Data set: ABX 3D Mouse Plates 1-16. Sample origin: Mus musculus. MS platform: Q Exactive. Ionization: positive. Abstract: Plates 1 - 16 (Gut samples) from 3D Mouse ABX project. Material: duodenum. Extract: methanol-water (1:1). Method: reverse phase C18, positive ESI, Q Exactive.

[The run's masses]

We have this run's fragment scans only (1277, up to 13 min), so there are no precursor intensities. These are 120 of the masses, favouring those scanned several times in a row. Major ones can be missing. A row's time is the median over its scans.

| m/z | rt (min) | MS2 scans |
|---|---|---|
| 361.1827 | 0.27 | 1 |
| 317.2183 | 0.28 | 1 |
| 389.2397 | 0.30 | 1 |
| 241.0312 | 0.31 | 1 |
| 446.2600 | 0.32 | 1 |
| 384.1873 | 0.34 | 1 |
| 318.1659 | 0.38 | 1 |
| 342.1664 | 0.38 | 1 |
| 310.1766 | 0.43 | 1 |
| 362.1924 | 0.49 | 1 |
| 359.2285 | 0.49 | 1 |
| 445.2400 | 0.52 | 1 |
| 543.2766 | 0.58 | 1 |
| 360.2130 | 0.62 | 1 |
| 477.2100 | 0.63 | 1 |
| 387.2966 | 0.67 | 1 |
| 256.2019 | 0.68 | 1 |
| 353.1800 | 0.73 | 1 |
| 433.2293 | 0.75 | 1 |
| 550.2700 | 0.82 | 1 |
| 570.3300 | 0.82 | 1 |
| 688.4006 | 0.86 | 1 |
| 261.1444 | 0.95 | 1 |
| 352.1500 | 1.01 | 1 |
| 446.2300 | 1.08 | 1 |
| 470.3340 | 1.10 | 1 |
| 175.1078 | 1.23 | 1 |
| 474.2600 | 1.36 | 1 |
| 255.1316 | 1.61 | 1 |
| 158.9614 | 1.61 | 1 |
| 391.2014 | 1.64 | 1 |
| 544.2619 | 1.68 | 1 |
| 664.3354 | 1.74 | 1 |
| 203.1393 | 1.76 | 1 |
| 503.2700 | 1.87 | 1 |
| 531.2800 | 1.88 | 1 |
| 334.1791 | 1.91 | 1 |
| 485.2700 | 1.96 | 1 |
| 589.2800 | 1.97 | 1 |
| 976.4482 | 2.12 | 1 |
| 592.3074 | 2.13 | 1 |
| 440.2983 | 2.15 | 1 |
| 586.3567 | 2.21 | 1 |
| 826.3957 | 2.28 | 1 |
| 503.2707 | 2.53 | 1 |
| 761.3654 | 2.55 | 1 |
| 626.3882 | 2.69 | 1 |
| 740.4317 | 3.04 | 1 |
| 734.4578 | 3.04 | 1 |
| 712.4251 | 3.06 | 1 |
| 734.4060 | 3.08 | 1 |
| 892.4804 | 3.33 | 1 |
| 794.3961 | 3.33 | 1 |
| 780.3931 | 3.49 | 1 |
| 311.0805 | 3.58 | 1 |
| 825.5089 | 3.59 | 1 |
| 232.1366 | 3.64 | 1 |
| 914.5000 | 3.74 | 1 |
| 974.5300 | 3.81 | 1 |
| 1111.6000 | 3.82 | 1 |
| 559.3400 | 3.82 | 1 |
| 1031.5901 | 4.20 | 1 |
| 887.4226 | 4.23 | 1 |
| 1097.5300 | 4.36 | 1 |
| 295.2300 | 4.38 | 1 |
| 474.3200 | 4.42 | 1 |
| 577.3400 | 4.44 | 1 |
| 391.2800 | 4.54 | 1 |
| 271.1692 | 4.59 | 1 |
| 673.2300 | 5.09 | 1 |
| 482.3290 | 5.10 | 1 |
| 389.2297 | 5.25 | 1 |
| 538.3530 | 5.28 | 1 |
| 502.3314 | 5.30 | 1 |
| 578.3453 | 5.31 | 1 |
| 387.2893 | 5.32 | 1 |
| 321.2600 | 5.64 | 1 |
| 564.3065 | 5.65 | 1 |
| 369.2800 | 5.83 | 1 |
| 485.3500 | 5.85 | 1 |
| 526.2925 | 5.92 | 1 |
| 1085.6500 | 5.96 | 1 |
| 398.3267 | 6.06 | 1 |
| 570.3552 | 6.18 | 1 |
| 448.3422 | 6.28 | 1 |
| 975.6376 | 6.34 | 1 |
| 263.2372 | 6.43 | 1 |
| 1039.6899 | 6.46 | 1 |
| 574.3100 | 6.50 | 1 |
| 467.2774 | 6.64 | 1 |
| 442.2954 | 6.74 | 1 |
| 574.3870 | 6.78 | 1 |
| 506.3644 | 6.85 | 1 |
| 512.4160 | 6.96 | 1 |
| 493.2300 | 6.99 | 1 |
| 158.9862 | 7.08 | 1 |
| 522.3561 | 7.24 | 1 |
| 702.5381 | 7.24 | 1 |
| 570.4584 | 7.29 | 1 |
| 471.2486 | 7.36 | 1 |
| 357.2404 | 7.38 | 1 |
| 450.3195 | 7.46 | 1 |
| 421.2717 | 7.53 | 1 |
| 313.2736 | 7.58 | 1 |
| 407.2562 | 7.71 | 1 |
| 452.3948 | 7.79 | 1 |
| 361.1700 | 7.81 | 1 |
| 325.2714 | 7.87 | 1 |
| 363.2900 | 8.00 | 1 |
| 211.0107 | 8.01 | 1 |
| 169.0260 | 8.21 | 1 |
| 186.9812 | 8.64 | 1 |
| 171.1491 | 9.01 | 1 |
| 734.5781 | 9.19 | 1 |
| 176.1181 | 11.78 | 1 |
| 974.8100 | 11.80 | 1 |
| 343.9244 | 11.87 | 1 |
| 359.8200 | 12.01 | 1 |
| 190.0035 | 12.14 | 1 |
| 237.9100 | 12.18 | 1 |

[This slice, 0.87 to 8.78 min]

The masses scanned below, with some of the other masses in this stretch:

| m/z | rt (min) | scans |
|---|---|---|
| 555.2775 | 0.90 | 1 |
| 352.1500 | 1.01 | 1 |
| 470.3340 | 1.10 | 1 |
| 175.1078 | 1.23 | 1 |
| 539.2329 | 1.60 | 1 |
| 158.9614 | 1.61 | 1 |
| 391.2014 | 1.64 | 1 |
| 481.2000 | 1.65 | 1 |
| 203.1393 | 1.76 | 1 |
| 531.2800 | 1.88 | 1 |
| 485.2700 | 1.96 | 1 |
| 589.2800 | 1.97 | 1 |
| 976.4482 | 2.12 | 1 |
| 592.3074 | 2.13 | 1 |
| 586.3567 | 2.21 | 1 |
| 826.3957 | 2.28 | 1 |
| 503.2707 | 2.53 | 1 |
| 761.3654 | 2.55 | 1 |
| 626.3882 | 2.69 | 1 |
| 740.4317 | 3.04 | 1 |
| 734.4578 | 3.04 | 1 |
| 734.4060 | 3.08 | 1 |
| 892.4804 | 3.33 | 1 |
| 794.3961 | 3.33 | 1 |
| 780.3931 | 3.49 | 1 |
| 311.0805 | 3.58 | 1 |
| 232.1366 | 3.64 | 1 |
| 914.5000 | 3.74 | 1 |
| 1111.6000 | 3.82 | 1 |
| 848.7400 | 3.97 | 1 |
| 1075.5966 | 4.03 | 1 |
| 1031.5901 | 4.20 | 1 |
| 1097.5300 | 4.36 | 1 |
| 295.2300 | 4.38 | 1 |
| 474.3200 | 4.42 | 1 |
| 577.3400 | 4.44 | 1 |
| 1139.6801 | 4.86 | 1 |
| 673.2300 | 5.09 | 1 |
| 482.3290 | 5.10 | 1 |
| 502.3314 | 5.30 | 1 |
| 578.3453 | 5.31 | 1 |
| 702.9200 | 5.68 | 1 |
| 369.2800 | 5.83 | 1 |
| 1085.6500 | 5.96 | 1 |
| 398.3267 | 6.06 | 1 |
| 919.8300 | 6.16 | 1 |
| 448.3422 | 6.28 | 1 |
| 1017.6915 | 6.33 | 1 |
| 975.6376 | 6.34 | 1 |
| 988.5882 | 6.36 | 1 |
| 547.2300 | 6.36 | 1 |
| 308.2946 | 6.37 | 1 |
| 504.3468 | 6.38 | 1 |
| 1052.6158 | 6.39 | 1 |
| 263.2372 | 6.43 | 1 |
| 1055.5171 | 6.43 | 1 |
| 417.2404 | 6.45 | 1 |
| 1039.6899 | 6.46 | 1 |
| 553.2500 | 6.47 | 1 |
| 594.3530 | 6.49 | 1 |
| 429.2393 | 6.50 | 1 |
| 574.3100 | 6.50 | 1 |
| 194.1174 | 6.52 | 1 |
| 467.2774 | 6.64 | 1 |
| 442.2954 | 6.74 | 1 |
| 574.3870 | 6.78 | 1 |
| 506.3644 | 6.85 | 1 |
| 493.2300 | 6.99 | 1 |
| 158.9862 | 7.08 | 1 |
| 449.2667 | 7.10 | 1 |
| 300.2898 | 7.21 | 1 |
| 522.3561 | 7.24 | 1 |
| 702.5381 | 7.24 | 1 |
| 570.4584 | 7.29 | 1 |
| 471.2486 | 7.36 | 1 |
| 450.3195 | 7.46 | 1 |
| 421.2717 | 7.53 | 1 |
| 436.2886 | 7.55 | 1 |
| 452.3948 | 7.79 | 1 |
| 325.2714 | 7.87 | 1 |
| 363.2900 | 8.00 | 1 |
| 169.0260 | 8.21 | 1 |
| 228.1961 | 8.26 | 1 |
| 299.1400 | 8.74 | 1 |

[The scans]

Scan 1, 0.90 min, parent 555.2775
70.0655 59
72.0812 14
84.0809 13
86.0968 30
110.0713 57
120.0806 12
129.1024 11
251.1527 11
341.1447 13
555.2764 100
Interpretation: Small ions: 120.0806 C8H10N+, 110.0713 C5H8N3+, 86.0968 C5H12N+, 84.0809 C5H10N+, 72.0812 C4H10N+, 70.0655 C4H8N+. Often a marker: 120.0806 (phenylalanine immonium), 110.0713 (histidine immonium), 86.0968 (leucine or isoleucine immonium); isomers are possible.

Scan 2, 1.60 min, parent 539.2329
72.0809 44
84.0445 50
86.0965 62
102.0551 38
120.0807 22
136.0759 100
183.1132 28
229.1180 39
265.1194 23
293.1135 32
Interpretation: Ion formula probably C24H35N4O10+. This scan alone may not settle the call.
Peak formulas, by exact mass: 293.1135 C14H17N2O5+; 265.1194 C13H17N2O4+; 229.1180 C10H17N2O4+; 183.1132 C9H15N2O2+; 136.0759 C8H10NO+; 120.0807 C8H10N+; 102.0551 C4H8NO2+; 86.0965 C5H12N+; 84.0445 C4H6NO+; 72.0809 C4H10N+

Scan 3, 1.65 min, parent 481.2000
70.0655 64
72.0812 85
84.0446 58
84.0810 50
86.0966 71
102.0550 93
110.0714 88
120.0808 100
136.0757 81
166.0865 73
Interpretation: Small ions: 136.0757 C8H10NO+, 120.0808 C8H10N+, 110.0714 C5H8N3+, 102.0550 C4H8NO2+, 86.0966 C5H12N+, 84.0810 C5H10N+, 84.0446 C4H6NO+, 72.0812 C4H10N+, 70.0655 C4H8N+. Often a marker: 136.0757 (tyrosine immonium), 120.0808 (phenylalanine immonium), 110.0714 (histidine immonium); isomers are possible.

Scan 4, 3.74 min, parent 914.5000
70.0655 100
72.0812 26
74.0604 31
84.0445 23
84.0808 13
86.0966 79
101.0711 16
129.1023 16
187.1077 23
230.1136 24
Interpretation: Ion formula probably C44H68N9O12+. This ion alone may not settle the call.
Peak formulas, by exact mass: 230.1136 C9H16N3O4+; 187.1077 C8H15N2O3+; 101.0711 C4H9N2O+; 86.0966 C5H12N+; 84.0808 C5H10N+; 84.0445 C4H6NO+; 74.0604 C3H8NO+; 72.0812 C4H10N+; 70.0655 C4H8N+

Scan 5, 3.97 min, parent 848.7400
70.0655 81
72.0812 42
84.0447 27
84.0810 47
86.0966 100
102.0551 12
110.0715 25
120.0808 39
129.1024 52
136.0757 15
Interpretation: Small ions: 136.0757 C8H10NO+, 120.0808 C8H10N+, 110.0715 C5H8N3+, 102.0551 C4H8NO2+, 86.0966 C5H12N+, 84.0810 C5H10N+, 84.0447 C4H6NO+, 72.0812 C4H10N+, 70.0655 C4H8N+. Often a marker: 136.0757 (tyrosine immonium), 120.0808 (phenylalanine immonium), 110.0715 (histidine immonium); isomers are possible.

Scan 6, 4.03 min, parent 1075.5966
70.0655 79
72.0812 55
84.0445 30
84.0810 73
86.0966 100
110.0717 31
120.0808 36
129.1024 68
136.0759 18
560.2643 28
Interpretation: Small ions: 136.0759 C8H10NO+, 120.0808 C8H10N+, 86.0966 C5H12N+, 84.0810 C5H10N+, 84.0445 C4H6NO+, 72.0812 C4H10N+, 70.0655 C4H8N+. Often a marker: 136.0759 (tyrosine immonium), 120.0808 (phenylalanine immonium), 86.0966 (leucine or isoleucine immonium); isomers are possible.

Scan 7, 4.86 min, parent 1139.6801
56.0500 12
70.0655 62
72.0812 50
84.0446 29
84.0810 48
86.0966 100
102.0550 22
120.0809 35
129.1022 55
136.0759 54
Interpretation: Small ions: 136.0759 C8H10NO+, 120.0809 C8H10N+, 102.0550 C4H8NO2+, 86.0966 C5H12N+, 84.0810 C5H10N+, 84.0446 C4H6NO+, 72.0812 C4H10N+, 70.0655 C4H8N+, 56.0500 C3H6N+. Often a marker: 136.0759 (tyrosine immonium), 120.0809 (phenylalanine immonium), 86.0966 (leucine or isoleucine immonium); isomers are possible.

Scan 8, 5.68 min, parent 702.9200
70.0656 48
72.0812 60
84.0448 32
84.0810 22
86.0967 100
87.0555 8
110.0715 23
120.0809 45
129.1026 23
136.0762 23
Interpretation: Small ions: 136.0762 C8H10NO+, 120.0809 C8H10N+, 110.0715 C5H8N3+, 87.0555 C3H7N2O+, 86.0967 C5H12N+, 84.0810 C5H10N+, 84.0448 C4H6NO+, 72.0812 C4H10N+, 70.0656 C4H8N+. Often a marker: 136.0762 (tyrosine immonium), 120.0809 (phenylalanine immonium), 110.0715 (histidine immonium); isomers are possible.

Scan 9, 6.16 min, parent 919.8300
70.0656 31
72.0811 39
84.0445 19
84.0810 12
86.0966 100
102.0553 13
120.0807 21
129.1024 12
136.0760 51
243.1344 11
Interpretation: Small ions: 136.0760 C8H10NO+, 120.0807 C8H10N+, 102.0553 C4H8NO2+, 86.0966 C5H12N+, 84.0810 C5H10N+, 84.0445 C4H6NO+, 72.0811 C4H10N+, 70.0656 C4H8N+. Often a marker: 136.0760 (tyrosine immonium), 120.0807 (phenylalanine immonium), 86.0966 (leucine or isoleucine immonium); isomers are possible.

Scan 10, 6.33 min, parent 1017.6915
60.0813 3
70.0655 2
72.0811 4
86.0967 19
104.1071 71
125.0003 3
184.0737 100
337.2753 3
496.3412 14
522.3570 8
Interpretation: Small ions: 104.1071 C5H14NO+, 86.0967 C5H12N+. Often a marker: 104.1071 (choline); isomers are possible.

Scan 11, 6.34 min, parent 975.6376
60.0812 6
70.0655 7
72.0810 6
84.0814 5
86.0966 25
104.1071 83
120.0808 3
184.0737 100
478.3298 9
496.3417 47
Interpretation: Small ions: 104.1071 C5H14NO+, 86.0966 C5H12N+, 72.0810 C4H10N+, 70.0655 C4H8N+, 60.0812 C3H10N+. Often a marker: 104.1071 (choline); isomers are possible.

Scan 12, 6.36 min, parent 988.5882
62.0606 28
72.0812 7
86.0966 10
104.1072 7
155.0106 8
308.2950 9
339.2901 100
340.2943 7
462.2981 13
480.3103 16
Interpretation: Small ions: 104.1072 C5H14NO+, 86.0966 C5H12N+, 72.0812 C4H10N+, 62.0606 C2H8NO+.

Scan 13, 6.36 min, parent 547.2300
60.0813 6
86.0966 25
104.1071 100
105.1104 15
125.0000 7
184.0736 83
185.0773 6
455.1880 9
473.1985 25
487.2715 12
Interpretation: Small ions: 104.1071 C5H14NO+, 86.0966 C5H12N+, 60.0813 C3H10N+. Often a marker: 104.1071 (choline); isomers are possible.

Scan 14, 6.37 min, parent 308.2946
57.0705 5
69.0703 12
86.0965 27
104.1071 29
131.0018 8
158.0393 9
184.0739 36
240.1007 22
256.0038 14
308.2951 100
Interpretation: Small ions: 104.1071 C5H14NO+, 86.0965 C5H12N+, 69.0703 C5H9+, 57.0705 C4H9+. Often a marker: 104.1071 (choline); isomers are possible.

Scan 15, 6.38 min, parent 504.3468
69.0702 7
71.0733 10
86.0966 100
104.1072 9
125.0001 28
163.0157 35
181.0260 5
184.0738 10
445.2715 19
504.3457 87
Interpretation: Ion formula probably C26H51NO6P+. Class: Glycerophospholipids.
Peak formulas, by exact mass: 504.3457 C26H51NO6P+ (precursor); 445.2715 C23H42O6P+ (loss of C3H9N); 184.0738 C5H15NO4P+; 181.0260 C5H10O5P+; 163.0157 C5H8O4P+; 125.0001 C2H6O4P+; 104.1072 C5H14NO+; 86.0966 C5H12N+; 69.0702 C5H9+

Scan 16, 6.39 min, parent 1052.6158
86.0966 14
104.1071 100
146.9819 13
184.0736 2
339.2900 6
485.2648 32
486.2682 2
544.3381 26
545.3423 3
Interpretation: Small ions: 104.1071 C5H14NO+, 86.0966 C5H12N+. Often a marker: 104.1071 (choline); isomers are possible.

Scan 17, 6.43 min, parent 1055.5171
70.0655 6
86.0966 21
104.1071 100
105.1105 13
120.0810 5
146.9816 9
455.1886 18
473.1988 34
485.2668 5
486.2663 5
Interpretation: Small ions: 120.0810 C8H10N+, 104.1071 C5H14NO+, 86.0966 C5H12N+, 70.0655 C4H8N+. Often a marker: 104.1071 (choline); isomers are possible.

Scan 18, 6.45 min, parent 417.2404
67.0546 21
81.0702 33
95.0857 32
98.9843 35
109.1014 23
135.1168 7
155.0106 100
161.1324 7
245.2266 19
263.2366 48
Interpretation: Ion formula probably C21H38O6P+.
Peak formulas, by exact mass: 263.2366 C18H31O+; 245.2266 C18H29+; 161.1324 C12H17+; 155.0106 C3H8O5P+; 135.1168 C10H15+; 109.1014 C8H13+; 98.9843 H4O4P+; 95.0857 C7H11+; 81.0702 C6H9+; 67.0546 C5H7+
Candidates for C21H37O6P [M+H]+, with the chance of each: CPA(18:2(9Z,12Z)/0:0), CCCCCC=CCC=CCCCCCCCC(=O)OCC1COP(=O)(O)O1 (0.43); none of these (0.57)

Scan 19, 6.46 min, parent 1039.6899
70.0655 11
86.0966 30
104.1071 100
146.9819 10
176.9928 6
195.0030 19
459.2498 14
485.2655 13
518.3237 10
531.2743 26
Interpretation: Small ions: 104.1071 C5H14NO+, 86.0966 C5H12N+, 70.0655 C4H8N+. Often a marker: 104.1071 (choline), 86.0966 (leucine or isoleucine immonium); isomers are possible.

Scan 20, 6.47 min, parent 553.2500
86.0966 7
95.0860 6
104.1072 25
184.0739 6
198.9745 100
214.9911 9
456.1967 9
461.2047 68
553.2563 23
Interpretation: Small ions: 104.1072 C5H14NO+, 95.0860 C7H11+, 86.0966 C5H12N+. Often a marker: 104.1072 (choline); isomers are possible.

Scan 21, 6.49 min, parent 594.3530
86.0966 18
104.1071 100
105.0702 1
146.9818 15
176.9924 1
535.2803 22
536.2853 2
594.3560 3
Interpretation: A weak lead: LPC 22:4, C30H54NO7P, [M+Na]+.
Peak formulas, by exact mass: 594.3560 C30H54NNaO7P+ (precursor); 535.2803 C27H45NaO7P+ (loss of C3H9N); 146.9818 C2H5NaO4P+; 104.1071 C5H14NO+; 86.0966 C5H12N+

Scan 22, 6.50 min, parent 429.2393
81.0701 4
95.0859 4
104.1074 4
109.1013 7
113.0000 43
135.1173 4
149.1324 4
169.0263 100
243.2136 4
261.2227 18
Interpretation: Ranked ion formulas (unconfirmed): C22H38O6P+, score 0.54. Top candidate: [M+H]+ of C22H37O6P. Under C22H38O6P+: fragments: 261.2227 C18H29O+, 169.0263 C4H10O5P+, 135.1173 C10H15+, 113.0000 CH6O4P+, 109.1013 C8H13+, 81.0701 C6H9+.

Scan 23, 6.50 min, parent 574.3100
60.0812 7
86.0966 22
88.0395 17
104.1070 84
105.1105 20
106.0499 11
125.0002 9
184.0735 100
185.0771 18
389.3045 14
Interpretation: Ion formula probably C26H50NNaO9P+. This ion alone may not settle the call.
Peak formulas, by exact mass: 106.0499 C3H8NO3+; 104.1070 C5H14NO+; 88.0395 C3H6NO2+; 86.0966 C5H12N+; 60.0812 C3H10N+

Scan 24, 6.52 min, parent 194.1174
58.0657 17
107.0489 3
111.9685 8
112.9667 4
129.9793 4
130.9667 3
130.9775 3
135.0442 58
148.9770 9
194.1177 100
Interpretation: C11H16NO2+; most likely C11H16NO2 as [M]+. No structure assigned.
Peak formulas, by exact mass: 194.1177 C11H16NO2+ (precursor); 135.0442 C8H7O2+ (loss of C3H9N); 107.0489 C7H7O+ (loss of C4H9NO); 58.0657 C3H8N+
Candidates for C11H16NO2 [M]+, with the chance of each: (4-carboxyphenyl)methyl-trimethylazanium, C[N+](C)(C)Cc1ccc(C(=O)O)cc1 (0.51); none of these (0.49)

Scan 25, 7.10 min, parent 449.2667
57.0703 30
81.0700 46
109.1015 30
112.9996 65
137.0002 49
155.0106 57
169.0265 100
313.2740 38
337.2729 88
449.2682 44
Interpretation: The ion is C27H38NaO4+. This ion alone may not settle the call.
Peak formulas, by exact mass: 449.2682 C27H38NaO4+ (precursor); 169.0265 C9H6NaO2+; 109.1015 C8H13+; 81.0700 C6H9+; 57.0703 C4H9+

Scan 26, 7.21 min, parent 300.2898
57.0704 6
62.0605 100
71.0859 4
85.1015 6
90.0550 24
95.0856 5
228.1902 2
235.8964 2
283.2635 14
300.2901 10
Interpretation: Lipid: NAE 16:0 (C18H37NO2, [M+H]+).
Peak formulas, by exact mass: 300.2901 C18H38NO2+ (precursor); 283.2635 C18H35O2+ (loss of NH3); 95.0856 C7H11+; 90.0550 C3H8NO2+; 85.1015 C6H13+; 71.0859 C5H11+; 62.0605 C2H8NO+; 57.0704 C4H9+

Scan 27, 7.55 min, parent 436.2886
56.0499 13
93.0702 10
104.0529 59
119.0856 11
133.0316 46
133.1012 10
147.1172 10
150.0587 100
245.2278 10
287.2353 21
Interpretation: Level 3: C25H41NO3S | [M+H]+ | FA 20:4 amide of methionine or isomer.
Peak formulas, by exact mass: 245.2278 C18H29+; 150.0587 C5H12NO2S+; 147.1172 C11H15+; 133.1012 C10H13+; 133.0316 C5H9O2S+; 119.0856 C9H11+; 104.0529 C4H10NS+; 93.0702 C7H9+; 56.0499 C3H6N+

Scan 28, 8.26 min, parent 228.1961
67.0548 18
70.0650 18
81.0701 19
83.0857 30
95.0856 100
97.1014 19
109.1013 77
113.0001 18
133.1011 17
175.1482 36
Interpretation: C13H26NO2+; most likely C13H25NO2 as [M+H]+. No structure assigned.
Peak formulas, by exact mass: 175.1482 C13H19+ (loss of 2 H2O + NH3); 133.1011 C10H13+; 109.1013 C8H13+; 97.1014 C7H13+; 95.0856 C7H11+; 83.0857 C6H11+; 81.0701 C6H9+; 70.0650 C4H8N+; 67.0548 C5H7+

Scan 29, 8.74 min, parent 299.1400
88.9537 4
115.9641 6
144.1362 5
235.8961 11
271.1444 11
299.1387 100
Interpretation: Ion formula probably C17H19N2O3+. This scan alone may not settle the call.

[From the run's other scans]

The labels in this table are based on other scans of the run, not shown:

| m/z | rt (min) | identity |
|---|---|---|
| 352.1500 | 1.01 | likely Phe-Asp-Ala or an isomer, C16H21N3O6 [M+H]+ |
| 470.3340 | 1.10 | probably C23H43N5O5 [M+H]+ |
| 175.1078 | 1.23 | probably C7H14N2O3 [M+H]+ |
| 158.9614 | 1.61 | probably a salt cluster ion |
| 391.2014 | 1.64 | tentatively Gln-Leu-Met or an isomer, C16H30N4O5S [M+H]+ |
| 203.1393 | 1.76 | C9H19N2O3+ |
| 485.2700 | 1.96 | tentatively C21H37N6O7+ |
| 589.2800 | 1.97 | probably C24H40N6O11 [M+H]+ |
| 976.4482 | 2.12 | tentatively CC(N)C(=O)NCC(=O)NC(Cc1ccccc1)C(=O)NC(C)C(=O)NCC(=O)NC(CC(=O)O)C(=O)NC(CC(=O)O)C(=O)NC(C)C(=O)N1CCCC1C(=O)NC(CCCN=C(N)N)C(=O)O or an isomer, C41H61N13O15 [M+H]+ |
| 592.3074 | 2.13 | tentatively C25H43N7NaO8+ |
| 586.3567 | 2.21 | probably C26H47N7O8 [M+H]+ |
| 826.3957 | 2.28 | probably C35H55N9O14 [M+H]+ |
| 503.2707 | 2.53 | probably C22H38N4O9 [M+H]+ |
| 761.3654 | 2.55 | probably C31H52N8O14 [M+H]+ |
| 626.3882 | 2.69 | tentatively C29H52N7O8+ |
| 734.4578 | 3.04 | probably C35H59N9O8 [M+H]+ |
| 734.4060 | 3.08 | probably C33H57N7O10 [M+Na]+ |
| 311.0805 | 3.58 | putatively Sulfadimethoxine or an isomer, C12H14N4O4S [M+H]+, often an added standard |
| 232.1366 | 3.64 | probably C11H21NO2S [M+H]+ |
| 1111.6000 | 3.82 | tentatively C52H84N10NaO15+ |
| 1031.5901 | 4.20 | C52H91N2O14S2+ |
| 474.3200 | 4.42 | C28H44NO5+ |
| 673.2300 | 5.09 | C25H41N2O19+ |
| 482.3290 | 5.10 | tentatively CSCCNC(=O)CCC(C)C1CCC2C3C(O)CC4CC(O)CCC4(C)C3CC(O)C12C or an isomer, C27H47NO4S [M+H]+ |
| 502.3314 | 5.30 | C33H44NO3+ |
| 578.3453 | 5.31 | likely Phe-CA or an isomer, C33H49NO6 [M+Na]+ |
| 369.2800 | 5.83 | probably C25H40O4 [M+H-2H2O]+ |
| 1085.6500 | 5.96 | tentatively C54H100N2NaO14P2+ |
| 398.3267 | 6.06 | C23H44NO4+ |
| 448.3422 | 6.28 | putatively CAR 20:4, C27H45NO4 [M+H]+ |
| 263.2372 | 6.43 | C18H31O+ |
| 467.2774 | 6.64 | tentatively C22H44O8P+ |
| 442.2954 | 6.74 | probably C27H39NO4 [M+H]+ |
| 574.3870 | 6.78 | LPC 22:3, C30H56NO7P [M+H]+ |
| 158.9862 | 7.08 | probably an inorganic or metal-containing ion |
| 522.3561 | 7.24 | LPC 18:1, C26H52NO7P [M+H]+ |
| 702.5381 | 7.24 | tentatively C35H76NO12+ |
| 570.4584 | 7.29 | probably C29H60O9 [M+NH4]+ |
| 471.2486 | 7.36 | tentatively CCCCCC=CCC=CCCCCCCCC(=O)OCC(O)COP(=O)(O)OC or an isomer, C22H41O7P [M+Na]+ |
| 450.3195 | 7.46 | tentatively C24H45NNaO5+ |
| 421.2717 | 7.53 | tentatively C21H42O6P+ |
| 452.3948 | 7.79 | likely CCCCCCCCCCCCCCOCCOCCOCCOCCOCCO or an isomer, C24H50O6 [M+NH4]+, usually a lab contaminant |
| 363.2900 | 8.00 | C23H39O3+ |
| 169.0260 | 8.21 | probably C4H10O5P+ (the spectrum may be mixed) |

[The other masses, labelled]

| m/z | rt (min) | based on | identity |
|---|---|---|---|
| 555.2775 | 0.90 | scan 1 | unknown |
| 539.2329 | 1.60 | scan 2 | tentatively C24H35N4O10+ |
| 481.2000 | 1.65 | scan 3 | unknown |
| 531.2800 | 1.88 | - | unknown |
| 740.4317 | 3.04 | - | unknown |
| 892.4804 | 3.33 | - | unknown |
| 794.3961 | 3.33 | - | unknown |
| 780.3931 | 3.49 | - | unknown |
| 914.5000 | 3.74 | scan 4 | tentatively C44H68N9O12+ |
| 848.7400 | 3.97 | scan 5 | unknown |
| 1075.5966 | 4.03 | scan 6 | unknown |
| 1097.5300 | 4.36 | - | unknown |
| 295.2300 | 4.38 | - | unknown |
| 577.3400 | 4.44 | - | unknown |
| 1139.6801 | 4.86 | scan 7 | unknown |
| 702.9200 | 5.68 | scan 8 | unknown |
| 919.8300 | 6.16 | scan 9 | unknown |
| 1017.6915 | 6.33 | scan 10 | unknown |
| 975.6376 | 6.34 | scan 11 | unknown |
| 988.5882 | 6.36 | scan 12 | unknown |
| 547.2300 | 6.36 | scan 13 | unknown |
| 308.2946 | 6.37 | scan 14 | unknown |
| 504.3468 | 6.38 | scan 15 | tentatively C26H51NO6P+ |
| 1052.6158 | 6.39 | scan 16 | unknown |
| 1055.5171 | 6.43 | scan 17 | unknown |
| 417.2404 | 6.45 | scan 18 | tentatively C21H38O6P+ |
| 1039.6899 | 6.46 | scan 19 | unknown |
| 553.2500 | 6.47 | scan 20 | unknown |
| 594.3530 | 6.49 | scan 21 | tentatively LPC 22:4, C30H54NO7P [M+Na]+ |
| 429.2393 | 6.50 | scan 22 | unknown |
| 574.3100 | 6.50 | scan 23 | tentatively C26H50NNaO9P+ |
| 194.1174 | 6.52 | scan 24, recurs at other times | probably C11H16NO2 [M]+ (perhaps background, or a peak's tail) |
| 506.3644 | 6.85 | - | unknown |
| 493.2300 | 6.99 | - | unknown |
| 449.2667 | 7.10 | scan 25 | probably C27H38NaO4+ |
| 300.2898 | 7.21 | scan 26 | NAE 16:0, C18H37NO2 [M+H]+ |
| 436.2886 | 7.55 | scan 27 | tentatively FA 20:4 amide of methionine or an isomer, C25H41NO3S [M+H]+ |
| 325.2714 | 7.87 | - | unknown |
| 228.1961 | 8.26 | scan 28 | probably C13H25NO2 [M+H]+ |
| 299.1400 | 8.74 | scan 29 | tentatively C17H19N2O3+ |